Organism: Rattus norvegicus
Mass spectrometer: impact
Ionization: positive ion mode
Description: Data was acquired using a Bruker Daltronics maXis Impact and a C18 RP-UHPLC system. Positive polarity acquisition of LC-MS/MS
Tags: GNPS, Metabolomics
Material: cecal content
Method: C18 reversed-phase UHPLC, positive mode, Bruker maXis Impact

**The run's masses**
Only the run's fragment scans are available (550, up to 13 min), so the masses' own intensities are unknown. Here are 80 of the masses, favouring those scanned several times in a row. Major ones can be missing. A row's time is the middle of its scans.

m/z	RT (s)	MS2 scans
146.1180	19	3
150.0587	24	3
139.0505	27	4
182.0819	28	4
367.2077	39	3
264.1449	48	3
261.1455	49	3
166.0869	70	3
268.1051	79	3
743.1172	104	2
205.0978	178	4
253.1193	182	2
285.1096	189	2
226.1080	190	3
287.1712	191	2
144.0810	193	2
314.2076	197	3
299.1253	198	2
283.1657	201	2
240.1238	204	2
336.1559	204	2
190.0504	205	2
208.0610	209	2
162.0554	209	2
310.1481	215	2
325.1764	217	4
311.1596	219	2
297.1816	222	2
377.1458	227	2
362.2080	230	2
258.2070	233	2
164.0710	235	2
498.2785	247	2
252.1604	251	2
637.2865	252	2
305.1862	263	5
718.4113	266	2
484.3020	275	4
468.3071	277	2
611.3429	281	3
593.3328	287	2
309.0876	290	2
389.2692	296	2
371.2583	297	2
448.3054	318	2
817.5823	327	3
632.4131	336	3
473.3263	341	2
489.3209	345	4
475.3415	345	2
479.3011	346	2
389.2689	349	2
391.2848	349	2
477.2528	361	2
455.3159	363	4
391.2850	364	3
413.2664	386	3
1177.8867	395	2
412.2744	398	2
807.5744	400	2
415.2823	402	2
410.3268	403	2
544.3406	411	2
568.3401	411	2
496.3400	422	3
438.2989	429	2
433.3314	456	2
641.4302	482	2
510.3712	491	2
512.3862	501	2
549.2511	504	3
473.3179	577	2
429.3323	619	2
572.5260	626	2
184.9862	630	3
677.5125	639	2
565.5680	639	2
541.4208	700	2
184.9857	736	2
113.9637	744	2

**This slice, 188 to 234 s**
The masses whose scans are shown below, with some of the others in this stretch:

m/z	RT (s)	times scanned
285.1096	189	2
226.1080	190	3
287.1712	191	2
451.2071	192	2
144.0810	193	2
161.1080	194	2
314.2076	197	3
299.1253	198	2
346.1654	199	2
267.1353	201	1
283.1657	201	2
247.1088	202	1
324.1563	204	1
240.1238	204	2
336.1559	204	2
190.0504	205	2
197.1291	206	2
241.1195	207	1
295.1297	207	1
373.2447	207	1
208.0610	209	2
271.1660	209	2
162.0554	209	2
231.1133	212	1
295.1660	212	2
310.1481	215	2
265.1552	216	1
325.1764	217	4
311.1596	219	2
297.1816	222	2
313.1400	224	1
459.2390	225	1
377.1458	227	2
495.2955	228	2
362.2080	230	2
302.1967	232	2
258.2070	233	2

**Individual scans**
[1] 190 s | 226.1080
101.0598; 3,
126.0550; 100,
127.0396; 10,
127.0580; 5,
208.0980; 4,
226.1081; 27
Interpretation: The ion is C11H16NO4+. Confidence 1.00.
Peaks:
- 126.0550 = C6H8NO2+
- 127.0396 = C6H7O3+ (C5H9NO lost)
- 226.1081 = C11H16NO4+ precursor

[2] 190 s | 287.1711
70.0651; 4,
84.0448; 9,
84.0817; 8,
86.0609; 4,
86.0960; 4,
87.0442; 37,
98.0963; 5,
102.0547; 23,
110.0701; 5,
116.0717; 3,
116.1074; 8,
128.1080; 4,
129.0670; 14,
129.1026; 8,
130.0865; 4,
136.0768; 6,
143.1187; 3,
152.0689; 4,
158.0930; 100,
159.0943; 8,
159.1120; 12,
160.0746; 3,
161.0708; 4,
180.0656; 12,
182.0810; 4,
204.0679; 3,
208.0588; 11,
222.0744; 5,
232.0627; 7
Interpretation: Candidate ion formulas, none certain: C12H23N4O4+, score 0.84. If right, neutral C12H22N4O4, [M+H]+. Assuming C12H23N4O4+: peaks explained: 180.0656 C9H10NO3+, 159.1120 C7H15N2O2+, 158.0930 C6H12N3O2+, 136.0768 C8H10NO+, 130.0865 C6H12NO2+, 129.1026 C6H13N2O+, 116.1074 C6H14NO+, 102.0547 C4H8NO2+, 98.0963 C6H12N+, 87.0442 C4H7O2+, 86.0960 C5H12N+, 84.0817 C5H10N+, 84.0448 C4H6NO+, 70.0651 C4H8N+.

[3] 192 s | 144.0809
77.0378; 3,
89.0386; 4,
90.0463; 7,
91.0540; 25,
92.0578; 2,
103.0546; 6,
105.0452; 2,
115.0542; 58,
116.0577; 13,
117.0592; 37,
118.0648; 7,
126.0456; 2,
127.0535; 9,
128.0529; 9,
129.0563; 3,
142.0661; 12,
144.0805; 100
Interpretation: The ion is C10H10N+. Confidence 1.00. Likely class: Indoles and derivatives.
Peaks:
- 77.0378 = C6H5+ (C4H5N lost)
- 89.0386 = C7H5+ (C3H5N lost)
- 90.0463 = C7H6+•
- 91.0540 = C7H7+ (C3H3N lost)
- 103.0546 = C8H7+ (C2H3N lost)
- 115.0542 = C9H7+ (CH3N lost)
- 127.0535 = C10H7+ (NH3 lost)
- 144.0805 = C10H10N+ precursor

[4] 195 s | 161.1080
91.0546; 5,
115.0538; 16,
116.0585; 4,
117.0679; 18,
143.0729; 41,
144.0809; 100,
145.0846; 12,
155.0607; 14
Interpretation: Likely Tryptamine, NCCc1c[nH]c2ccccc12 (C10H12N2, [M+H]+). Confidence 0.83. Likely class: Indoles and derivatives.
Peaks:
- 91.0546 = C7H7+ (C3H6N2 lost)
- 115.0538 = C9H7+ (CH6N2 lost)
- 143.0729 = C10H9N+•
- 144.0809 = C10H10N+ (NH3 lost)
Candidates for C10H12N2 [M+H]+, with the chance of each:
- Tryptamine, NCCc1c[nH]c2ccccc12, p=83%
- none of these, p=17%

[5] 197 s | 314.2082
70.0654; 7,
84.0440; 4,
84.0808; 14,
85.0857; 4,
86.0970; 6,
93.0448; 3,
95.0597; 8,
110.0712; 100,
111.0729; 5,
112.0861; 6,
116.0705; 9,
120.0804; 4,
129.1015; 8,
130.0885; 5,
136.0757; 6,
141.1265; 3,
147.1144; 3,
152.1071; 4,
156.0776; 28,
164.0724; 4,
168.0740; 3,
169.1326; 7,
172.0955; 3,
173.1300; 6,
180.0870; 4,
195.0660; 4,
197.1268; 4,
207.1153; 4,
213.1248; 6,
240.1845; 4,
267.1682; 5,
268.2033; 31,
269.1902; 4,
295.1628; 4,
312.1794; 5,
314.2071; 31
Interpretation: Best ion formula, uncertain: C15H28N3O4+. Confidence 0.74.
Peaks:
- 70.0654 = C4H8N+
- 84.0440 = C4H6NO+
- 84.0808 = C5H10N+
- 86.0970 = C5H12N+
- 95.0597 = C5H7N2+
- 110.0712 = C5H8N3+
- 112.0861 = C5H10N3+
- 116.0705 = C5H10NO2+
- 120.0804 = C8H10N+
- 129.1015 = C6H13N2O+
- 136.0757 = C8H10NO+
- 156.0776 = C6H10N3O2+
- 213.1248 = C10H17N2O3+
- 268.2033 = C14H26N3O2+ (CH2O2 lost)
- 314.2071 = C15H28N3O4+ precursor

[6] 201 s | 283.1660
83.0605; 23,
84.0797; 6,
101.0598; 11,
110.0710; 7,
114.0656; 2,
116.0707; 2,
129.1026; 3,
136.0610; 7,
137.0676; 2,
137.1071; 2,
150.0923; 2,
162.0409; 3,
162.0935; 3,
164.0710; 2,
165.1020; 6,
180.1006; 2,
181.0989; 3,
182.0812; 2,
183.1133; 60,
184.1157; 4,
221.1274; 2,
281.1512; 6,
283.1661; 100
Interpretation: Formula only (level 4): C14H22N2O4, [M+H]+.
Peaks:
- 83.0605 = C4H7N2+
- 101.0598 = C5H9O2+
- 129.1026 = C6H13N2O+
- 136.0610 = C4H10NO4+
- 165.1020 = C9H13N2O+
- 183.1133 = C9H15N2O2+
- 283.1661 = C14H23N2O4+ precursor

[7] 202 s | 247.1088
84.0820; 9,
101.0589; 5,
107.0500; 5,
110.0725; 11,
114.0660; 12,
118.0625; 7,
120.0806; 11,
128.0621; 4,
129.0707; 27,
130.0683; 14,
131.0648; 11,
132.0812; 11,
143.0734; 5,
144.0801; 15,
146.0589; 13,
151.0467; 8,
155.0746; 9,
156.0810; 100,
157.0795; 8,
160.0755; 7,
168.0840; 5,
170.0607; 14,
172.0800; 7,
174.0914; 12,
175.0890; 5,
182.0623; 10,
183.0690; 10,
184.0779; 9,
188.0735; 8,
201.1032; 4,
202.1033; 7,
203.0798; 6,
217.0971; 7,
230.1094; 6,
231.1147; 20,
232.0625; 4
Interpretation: Candidate ion formulas, none certain: C13H15N2O3+, score 0.81. If right, neutral C13H14N2O3, [M+H]+. Assuming C13H15N2O3+: assigned ions: 217.0971 C12H13N2O2+, 201.1032 C12H13N2O+, 174.0914 C11H12NO+, 170.0607 C11H8NO+, 160.0755 C10H10NO+, 156.0810 C11H10N+, 144.0801 C10H10N+, 132.0812 C9H10N+, 129.0707 C10H9+, 120.0806 C8H10N+, 107.0500 C7H7O+, 101.0589 C5H9O2+.

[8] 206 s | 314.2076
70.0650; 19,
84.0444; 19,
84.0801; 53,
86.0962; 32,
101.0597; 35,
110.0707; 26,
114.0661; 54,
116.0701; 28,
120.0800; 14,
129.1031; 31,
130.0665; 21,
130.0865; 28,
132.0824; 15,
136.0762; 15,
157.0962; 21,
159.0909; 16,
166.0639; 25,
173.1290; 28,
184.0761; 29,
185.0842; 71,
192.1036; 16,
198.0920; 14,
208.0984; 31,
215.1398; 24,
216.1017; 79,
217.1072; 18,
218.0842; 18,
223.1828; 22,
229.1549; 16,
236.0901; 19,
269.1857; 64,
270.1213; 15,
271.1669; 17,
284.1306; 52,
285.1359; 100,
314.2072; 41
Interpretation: Best ion formula, uncertain: C15H28N3O4+. A better scan would help confirm this. Confidence 0.63.
Peaks:
- 70.0650 = C4H8N+
- 84.0444 = C4H6NO+
- 84.0801 = C5H10N+
- 86.0962 = C5H12N+
- 101.0597 = C5H9O2+
- 110.0707 = C5H8N3+
- 114.0661 = C4H8N3O+
- 116.0701 = C5H10NO2+
- 120.0800 = C8H10N+
- 129.1031 = C6H13N2O+
- 130.0865 = C6H12NO2+
- 136.0762 = C8H10NO+
- 159.0909 = C10H11N2+
- 173.1290 = C8H17N2O2+
- 185.0842 = C12H11NO+•
- 215.1398 = C10H19N2O3+ (C5H9NO lost)
- 229.1549 = C11H21N2O3+ (C4H7NO lost)
- 269.1857 = C14H25N2O3+ (CH3NO lost)
- 271.1669 = C13H23N2O4+ (C2H5N lost)
- 314.2072 = C15H28N3O4+ precursor

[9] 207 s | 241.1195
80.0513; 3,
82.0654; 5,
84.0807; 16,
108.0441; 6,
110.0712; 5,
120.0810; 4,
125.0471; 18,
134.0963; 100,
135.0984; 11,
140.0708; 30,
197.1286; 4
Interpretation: Candidate ion formulas, none certain: C11H17N2O4+, score 0.13. Small ions: 134.0963 C9H12N+, 84.0807 C5H10N+. Commonly read as 84.0807 (lysine or pipecolate immonium), though other structures fit.

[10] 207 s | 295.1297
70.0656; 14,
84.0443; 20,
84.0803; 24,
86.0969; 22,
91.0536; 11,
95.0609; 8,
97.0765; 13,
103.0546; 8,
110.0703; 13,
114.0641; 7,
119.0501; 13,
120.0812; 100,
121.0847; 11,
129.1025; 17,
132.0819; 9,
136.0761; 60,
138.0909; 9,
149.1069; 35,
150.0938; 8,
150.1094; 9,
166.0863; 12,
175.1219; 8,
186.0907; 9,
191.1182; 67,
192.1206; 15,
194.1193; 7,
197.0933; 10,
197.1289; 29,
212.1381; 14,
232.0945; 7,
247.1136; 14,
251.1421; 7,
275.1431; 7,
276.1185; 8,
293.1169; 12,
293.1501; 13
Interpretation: Likely formula C14H18N2O5 ([M+H]+, ion C14H19N2O5+). Confidence 0.75. Likely class: Carboxylic acids and derivatives.
Peaks:
- 70.0656 = C4H8N+
- 84.0443 = C4H6NO+
- 84.0803 = C5H10N+
- 86.0969 = C5H12N+
- 91.0536 = C7H7+
- 95.0609 = C5H7N2+
- 97.0765 = C5H9N2+
- 103.0546 = C8H7+
- 119.0501 = C8H7O+
- 120.0812 = C8H10N+
- 129.1025 = C6H13N2O+
- 136.0761 = C8H10NO+
- 138.0909 = C8H12NO+
- 149.1069 = C9H13N2+
- 166.0863 = C9H12NO2+
- 186.0907 = C12H12NO+
- 191.1182 = C11H15N2O+
- 197.0933 = C9H13N2O3+ (C5H6O2 lost)
- 197.1289 = C10H17N2O2+ (C4H2O3 lost)
Candidates for C14H18N2O5 [M+H]+, with the chance of each:
- Glutamylphenylalanine, NC(CCC(=O)NC(Cc1ccccc1)C(=O)O)C(=O)O, p=17%
- Gaburedin A, O=C(O)CCCNC(=O)NC(Cc1ccccc1)C(=O)O, p=5%
- none of these, p=78%

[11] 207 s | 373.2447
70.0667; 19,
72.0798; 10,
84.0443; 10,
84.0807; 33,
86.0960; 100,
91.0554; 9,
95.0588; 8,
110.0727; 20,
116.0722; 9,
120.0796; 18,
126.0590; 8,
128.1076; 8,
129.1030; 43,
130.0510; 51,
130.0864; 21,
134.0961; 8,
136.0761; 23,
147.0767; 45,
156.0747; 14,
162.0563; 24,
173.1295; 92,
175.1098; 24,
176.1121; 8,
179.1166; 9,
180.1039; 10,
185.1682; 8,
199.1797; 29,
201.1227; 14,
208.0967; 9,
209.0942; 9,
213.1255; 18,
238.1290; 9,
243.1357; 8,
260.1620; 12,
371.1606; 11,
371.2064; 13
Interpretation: Best ion formula, uncertain: C17H33N4O5+. Confidence 0.56.
Peaks:
- 84.0443 = C4H6NO+
- 84.0807 = C5H10N+
- 86.0960 = C5H12N+
- 128.1076 = C7H14NO+
- 129.1030 = C6H13N2O+
- 130.0864 = C6H12NO2+
- 134.0961 = C9H12N+
- 136.0761 = C8H10NO+
- 147.0767 = C5H11N2O3+
- 173.1295 = C8H17N2O2+
- 175.1098 = C10H13N3+•
- 199.1797 = C11H23N2O+
- 201.1227 = C9H17N2O3+
Candidates for C17H32N4O5 [M+H]+, with the chance of each:
- Ile-Ile-Gln, CCC(C)C(N)C(=O)NC(C(=O)NC(CCC(N)=O)C(=O)O)C(C)CC, p=32%
- Leu-Ile-Gln, CCC(C)C(NC(=O)C(N)CC(C)C)C(=O)NC(CCC(N)=O)C(=O)O, p=6%
- Ile-Leu-Gln, CCC(C)C(N)C(=O)NC(CC(C)C)C(=O)NC(CCC(N)=O)C(=O)O, p=5%
- Leu-Leu-Gln, CC(C)CC(N)C(=O)NC(CC(C)C)C(=O)NC(CCC(N)=O)C(=O)O, p=4%
- none of these, p=53%

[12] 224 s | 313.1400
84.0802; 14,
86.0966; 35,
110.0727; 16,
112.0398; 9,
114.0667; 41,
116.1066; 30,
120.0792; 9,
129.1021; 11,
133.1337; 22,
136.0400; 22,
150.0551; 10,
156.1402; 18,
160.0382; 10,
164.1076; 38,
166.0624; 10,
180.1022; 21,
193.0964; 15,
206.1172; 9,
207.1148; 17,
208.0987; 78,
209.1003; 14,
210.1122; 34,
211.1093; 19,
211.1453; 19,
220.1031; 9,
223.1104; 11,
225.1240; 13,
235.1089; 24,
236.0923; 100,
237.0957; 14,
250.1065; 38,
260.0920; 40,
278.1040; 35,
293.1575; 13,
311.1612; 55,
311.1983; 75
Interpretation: Best ion formula, uncertain: C14H21N2O6+. The call may need more than this one scan. Confidence 0.59.
Peaks:
- 84.0802 = C5H10N+
- 86.0966 = C5H12N+
- 112.0398 = C5H6NO2+
- 116.1066 = C6H14NO+
- 129.1021 = C6H13N2O+
- 133.1337 = C6H17N2O+
- 136.0400 = C7H6NO2+
- 150.0551 = C8H8NO2+
- 164.1076 = C10H14NO+
- 166.0624 = C9H10O3+•
- 180.1022 = C10H14NO2+
- 193.0964 = C10H13N2O2+
- 206.1172 = C12H16NO2+
- 210.1122 = C11H16NO3+
- 211.1453 = C11H19N2O2+
- 225.1240 = C11H17N2O3+ (C3H4O3 lost)
- 235.1089 = C12H15N2O3+ (C2H6O3 lost)
- 236.0923 = C12H14NO4+ (C2H7NO2 lost)
- 250.1065 = C13H16NO4+ (CH5NO2 lost)
- 260.0920 = C14H14NO4+ (2 H2O + NH3 lost)
- 278.1040 = C14H16NO5+ (H2O + NH3 lost)

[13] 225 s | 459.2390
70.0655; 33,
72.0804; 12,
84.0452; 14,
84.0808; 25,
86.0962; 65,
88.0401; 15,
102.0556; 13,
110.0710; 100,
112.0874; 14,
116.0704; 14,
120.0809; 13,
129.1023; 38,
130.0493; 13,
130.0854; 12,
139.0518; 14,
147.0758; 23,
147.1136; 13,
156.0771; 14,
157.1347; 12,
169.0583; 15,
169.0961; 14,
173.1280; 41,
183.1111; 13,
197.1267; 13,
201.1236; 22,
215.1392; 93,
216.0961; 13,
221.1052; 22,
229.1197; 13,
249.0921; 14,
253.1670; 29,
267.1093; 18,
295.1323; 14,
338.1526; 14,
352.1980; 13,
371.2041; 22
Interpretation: Small ions: 147.0758 C5H11N2O3+, 130.0493 C5H8NO3+, 120.0809 C8H10N+, 116.0704 C5H10NO2+, 110.0710 C5H8N3+, 102.0556 C4H8NO2+, 88.0401 C3H6NO2+, 86.0962 C5H12N+, 84.0808 C5H10N+, 84.0452 C4H6NO+, 72.0804 C4H10N+, 70.0655 C4H8N+. Commonly read as 110.0710 (histidine immonium), 86.0962 (leucine or isoleucine immonium), 84.0808 (lysine or pipecolate immonium), though other structures fit.

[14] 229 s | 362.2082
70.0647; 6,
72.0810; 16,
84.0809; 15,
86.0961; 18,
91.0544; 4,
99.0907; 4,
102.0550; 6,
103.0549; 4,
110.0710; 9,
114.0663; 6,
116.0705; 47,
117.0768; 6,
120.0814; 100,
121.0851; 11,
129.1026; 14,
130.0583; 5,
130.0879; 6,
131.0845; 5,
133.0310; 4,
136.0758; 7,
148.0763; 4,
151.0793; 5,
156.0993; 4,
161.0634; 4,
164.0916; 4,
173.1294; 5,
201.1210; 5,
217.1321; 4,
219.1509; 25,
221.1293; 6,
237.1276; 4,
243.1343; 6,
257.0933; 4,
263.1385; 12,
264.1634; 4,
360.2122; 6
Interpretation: Likely formula C19H27N3O4 ([M+H]+, ion C19H28N3O4+). Confidence 0.76.
Peaks:
- 70.0647 = C4H8N+
- 72.0810 = C4H10N+
- 84.0809 = C5H10N+
- 86.0961 = C5H12N+
- 91.0544 = C7H7+
- 102.0550 = C4H8NO2+
- 110.0710 = C5H8N3+
- 114.0663 = C4H8N3O+
- 116.0705 = C5H10NO2+
- 120.0814 = C8H10N+
- 129.1026 = C6H13N2O+
- 136.0758 = C8H10NO+
- 148.0763 = C9H10NO+
- 164.0916 = C6H14NO4+
- 173.1294 = C8H17N2O2+
- 221.1293 = C12H17N2O2+
- 243.1343 = C11H19N2O4+
- 263.1385 = C14H19N2O3+ (C5H9NO lost)
Candidates for C19H27N3O4 [M+H]+, with the chance of each:
- Phe-Val-Pro, CC(C)C(NC(=O)C(N)Cc1ccccc1)C(=O)N1CCCC1C(=O)O, p=21%
- Val-Phe-Pro, CC(C)C(N)C(=O)NC(Cc1ccccc1)C(=O)N1CCCC1C(=O)O, p=21%
- CCCC(N)C(=O)NC(Cc1ccccc1)C(=O)N1CCCC1C(=O)O (in silico), p=5%
- none of these, p=53%

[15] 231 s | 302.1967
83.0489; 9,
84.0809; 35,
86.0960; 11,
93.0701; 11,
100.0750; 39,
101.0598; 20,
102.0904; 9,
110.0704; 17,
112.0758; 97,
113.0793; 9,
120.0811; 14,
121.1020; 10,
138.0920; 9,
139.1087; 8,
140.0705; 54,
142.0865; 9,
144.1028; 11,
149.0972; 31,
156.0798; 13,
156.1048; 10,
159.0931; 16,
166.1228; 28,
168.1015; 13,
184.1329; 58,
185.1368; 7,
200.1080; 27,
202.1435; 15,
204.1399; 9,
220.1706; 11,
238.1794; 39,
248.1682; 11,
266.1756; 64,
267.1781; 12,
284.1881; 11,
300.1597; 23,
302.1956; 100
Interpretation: The ion is C15H28NO5+. Confidence 0.92.
Peaks:
- 83.0489 = C5H7O+
- 84.0809 = C5H10N+
- 86.0960 = C5H12N+
- 93.0701 = C7H9+
- 100.0750 = C5H10NO+
- 101.0598 = C5H9O2+
- 112.0758 = C6H10NO+
- 120.0811 = C8H10N+
- 121.1020 = C9H13+
- 138.0920 = C8H12NO+
- 140.0705 = C7H10NO2+
- 142.0865 = C7H12NO2+
- 144.1028 = C7H14NO2+
- 149.0972 = C10H13O+
- 166.1228 = C10H16NO+
- 168.1015 = C9H14NO2+
- 184.1329 = C10H18NO2+
- 200.1080 = C13H14NO+
- 202.1435 = C10H20NO3+
- 220.1706 = C14H22NO+
- 238.1794 = C14H24NO2+ (CH2O2 + H2O lost)
- 266.1756 = C15H24NO3+ (2 H2O lost)
- 302.1956 = C15H28NO5+ precursor

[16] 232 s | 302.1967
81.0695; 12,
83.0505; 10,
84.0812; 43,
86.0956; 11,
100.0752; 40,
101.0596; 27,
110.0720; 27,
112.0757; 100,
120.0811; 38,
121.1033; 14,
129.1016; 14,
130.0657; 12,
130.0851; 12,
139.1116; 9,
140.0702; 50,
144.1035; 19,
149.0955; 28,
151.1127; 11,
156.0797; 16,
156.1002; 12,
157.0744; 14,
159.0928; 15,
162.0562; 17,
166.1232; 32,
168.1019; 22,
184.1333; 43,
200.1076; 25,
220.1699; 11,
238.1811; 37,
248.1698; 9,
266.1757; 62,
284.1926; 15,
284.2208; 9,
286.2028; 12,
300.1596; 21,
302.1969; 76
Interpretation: Best ion formula, uncertain: C15H28NO5+. Confidence 0.80.
Peaks:
- 81.0695 = C6H9+
- 84.0812 = C5H10N+
- 86.0956 = C5H12N+
- 100.0752 = C5H10NO+
- 101.0596 = C5H9O2+
- 112.0757 = C6H10NO+
- 120.0811 = C8H10N+
- 130.0657 = C9H8N+
- 139.1116 = C9H15O+
- 140.0702 = C7H10NO2+
- 149.0955 = C10H13O+
- 151.1127 = C10H15O+
- 166.1232 = C10H16NO+
- 168.1019 = C9H14NO2+
- 184.1333 = C10H18NO2+
- 200.1076 = C13H14NO+
- 220.1699 = C14H22NO+
- 238.1811 = C14H24NO2+ (CH2O2 + H2O lost)
- 266.1757 = C15H24NO3+ (2 H2O lost)
- 302.1969 = C15H28NO5+ precursor

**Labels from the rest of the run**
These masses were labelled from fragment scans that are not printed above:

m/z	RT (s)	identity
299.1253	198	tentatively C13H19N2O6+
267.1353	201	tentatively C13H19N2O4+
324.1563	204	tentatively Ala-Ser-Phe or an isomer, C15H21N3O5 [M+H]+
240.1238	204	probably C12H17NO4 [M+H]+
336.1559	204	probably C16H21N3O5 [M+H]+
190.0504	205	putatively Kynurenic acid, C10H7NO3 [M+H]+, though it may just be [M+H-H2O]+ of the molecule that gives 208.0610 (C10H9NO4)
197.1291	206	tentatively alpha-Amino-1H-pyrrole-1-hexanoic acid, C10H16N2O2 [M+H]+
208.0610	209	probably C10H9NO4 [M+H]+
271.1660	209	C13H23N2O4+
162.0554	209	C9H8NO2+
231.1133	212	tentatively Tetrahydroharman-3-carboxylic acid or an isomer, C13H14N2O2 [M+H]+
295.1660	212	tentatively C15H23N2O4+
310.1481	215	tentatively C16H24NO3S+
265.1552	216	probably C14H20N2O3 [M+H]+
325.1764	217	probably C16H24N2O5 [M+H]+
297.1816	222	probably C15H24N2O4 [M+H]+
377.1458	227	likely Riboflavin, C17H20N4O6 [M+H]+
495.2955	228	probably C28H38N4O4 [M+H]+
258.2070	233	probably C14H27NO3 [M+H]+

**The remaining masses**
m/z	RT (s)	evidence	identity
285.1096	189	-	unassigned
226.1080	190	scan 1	C11H16NO4+
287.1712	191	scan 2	unassigned
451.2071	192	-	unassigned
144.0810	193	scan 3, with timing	probably [M+H-NH3]+ of the molecule that gives 161.1080 (likely Tryptamine)
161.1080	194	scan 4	likely Tryptamine, C10H12N2 [M+H]+
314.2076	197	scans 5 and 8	tentatively C15H28N3O4+
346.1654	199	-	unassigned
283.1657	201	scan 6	probably C14H22N2O4 [M+H]+
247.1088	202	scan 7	unassigned
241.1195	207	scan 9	unassigned
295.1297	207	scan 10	probably C14H18N2O5 [M+H]+
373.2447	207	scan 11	tentatively C17H33N4O5+
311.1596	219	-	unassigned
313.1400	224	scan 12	tentatively C14H21N2O6+
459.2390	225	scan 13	unassigned
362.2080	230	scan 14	probably C19H27N3O4 [M+H]+
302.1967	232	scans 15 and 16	C15H28NO5+

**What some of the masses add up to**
- At 194 s, 2 masses probably come from one molecule, likely Tryptamine (C10H12N2): 161.1080 [M+H]+ and 144.0810 [M+H-NH3]+.